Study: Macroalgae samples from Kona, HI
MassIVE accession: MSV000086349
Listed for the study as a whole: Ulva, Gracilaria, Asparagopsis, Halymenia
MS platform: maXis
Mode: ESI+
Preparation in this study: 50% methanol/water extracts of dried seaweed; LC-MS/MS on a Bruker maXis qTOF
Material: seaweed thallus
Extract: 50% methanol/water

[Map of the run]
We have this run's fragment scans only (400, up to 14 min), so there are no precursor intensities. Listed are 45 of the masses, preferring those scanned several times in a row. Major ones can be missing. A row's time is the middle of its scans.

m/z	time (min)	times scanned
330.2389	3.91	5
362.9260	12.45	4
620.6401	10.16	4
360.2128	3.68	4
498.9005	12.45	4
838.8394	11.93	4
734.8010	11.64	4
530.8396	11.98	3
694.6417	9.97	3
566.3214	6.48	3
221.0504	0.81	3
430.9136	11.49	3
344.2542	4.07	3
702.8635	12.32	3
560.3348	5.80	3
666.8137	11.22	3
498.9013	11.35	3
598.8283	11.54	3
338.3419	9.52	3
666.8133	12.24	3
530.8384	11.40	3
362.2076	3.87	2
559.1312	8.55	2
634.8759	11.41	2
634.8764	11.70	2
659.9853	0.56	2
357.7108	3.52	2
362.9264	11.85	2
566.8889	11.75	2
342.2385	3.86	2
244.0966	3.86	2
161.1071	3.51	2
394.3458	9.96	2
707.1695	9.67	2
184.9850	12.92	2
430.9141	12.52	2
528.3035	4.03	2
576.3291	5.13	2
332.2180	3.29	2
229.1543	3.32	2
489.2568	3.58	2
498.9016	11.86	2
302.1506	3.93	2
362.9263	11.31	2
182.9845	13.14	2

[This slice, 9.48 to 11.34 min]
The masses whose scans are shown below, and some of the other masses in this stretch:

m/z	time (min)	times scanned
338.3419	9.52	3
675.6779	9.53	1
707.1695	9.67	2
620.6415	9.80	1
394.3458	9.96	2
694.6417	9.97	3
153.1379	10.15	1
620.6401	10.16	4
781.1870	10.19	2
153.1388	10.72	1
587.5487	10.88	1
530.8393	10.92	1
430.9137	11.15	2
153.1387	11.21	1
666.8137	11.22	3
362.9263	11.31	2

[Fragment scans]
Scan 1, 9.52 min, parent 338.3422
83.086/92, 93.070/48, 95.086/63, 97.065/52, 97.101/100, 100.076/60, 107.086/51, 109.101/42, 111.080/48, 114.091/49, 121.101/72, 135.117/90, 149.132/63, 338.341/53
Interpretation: Composition C22H44NO+; not identified further. (p = 1.00). Likely class: Fatty Acyls.
Fragment ions: 338.341 = C22H44NO+ (precursor) | 149.132 = C11H17+ | 135.117 = C10H15+ | 121.101 = C9H13+ | 114.091 = C6H12NO+ | 111.080 = C7H11O+ | 109.101 = C8H13+ | 107.086 = C8H11+ | 100.076 = C5H10NO+ | 97.101 = C7H13+ | 97.065 = C6H9O+ | 95.086 = C7H11+ | 93.070 = C7H9+ | 83.086 = C6H11+

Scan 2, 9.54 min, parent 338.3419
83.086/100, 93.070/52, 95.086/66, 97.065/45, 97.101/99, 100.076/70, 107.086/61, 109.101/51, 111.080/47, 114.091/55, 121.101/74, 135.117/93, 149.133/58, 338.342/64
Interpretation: Composition C22H44NO+; not identified further. (p = 1.00).
Fragment ions: 338.342 = C22H44NO+ (precursor) | 149.133 = C11H17+ | 135.117 = C10H15+ | 121.101 = C9H13+ | 114.091 = C6H12NO+ | 111.080 = C7H11O+ | 109.101 = C8H13+ | 107.086 = C8H11+ | 100.076 = C5H10NO+ | 97.101 = C7H13+ | 97.065 = C6H9O+ | 95.086 = C7H11+ | 93.070 = C7H9+ | 83.086 = C6H11+

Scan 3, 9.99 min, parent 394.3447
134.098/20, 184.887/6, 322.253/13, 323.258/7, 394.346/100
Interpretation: Composition C28H44N+; not identified further. A better scan would help confirm this.

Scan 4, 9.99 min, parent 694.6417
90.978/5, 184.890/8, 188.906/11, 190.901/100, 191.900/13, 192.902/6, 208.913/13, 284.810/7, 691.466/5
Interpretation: Reads as inorganic or metal-containing ion. (p = 0.80)

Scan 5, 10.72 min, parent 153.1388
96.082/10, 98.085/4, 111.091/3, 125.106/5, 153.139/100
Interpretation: Tentative composition C9H17N2+. The call may need more than this one scan. (p = 0.60).
Fragment ions: 153.139 = C9H17N2+ (precursor) | 111.091 = C6H11N2+ (loss of C3H6) | 96.082 = C6H10N+ (loss of C3H7N)

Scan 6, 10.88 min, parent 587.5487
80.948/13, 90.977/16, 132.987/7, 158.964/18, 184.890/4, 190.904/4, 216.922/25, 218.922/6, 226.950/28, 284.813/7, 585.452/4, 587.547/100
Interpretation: Reads as inorganic or metal-containing ion. (p = 0.80)

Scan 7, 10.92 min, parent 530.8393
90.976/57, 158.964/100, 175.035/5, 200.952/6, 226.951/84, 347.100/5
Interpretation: Likely salt cluster ion: C5H9O12Cl2Na7K+. (p = 0.85)

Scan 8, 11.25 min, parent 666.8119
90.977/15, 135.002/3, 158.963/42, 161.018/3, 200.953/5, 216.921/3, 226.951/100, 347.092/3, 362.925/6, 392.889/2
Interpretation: Reads as inorganic or metal-containing ion. (p = 0.80)

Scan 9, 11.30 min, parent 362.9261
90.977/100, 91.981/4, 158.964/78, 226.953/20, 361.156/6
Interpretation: Reads as salt cluster ion. (p = 0.80)

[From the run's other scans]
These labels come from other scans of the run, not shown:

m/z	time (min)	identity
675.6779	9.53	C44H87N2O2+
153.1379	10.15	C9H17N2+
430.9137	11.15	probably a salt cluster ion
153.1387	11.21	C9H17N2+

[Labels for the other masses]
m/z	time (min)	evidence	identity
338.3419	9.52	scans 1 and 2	C22H44NO+
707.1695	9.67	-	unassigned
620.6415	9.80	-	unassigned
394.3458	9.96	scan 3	probably C28H44N+
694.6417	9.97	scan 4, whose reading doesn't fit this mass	unassigned
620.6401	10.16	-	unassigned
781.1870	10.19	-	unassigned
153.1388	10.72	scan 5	tentatively C9H17N2+
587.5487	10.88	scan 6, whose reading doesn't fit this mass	unassigned
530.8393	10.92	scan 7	probably a salt cluster ion
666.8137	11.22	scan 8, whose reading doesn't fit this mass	unassigned
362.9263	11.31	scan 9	probably a salt cluster ion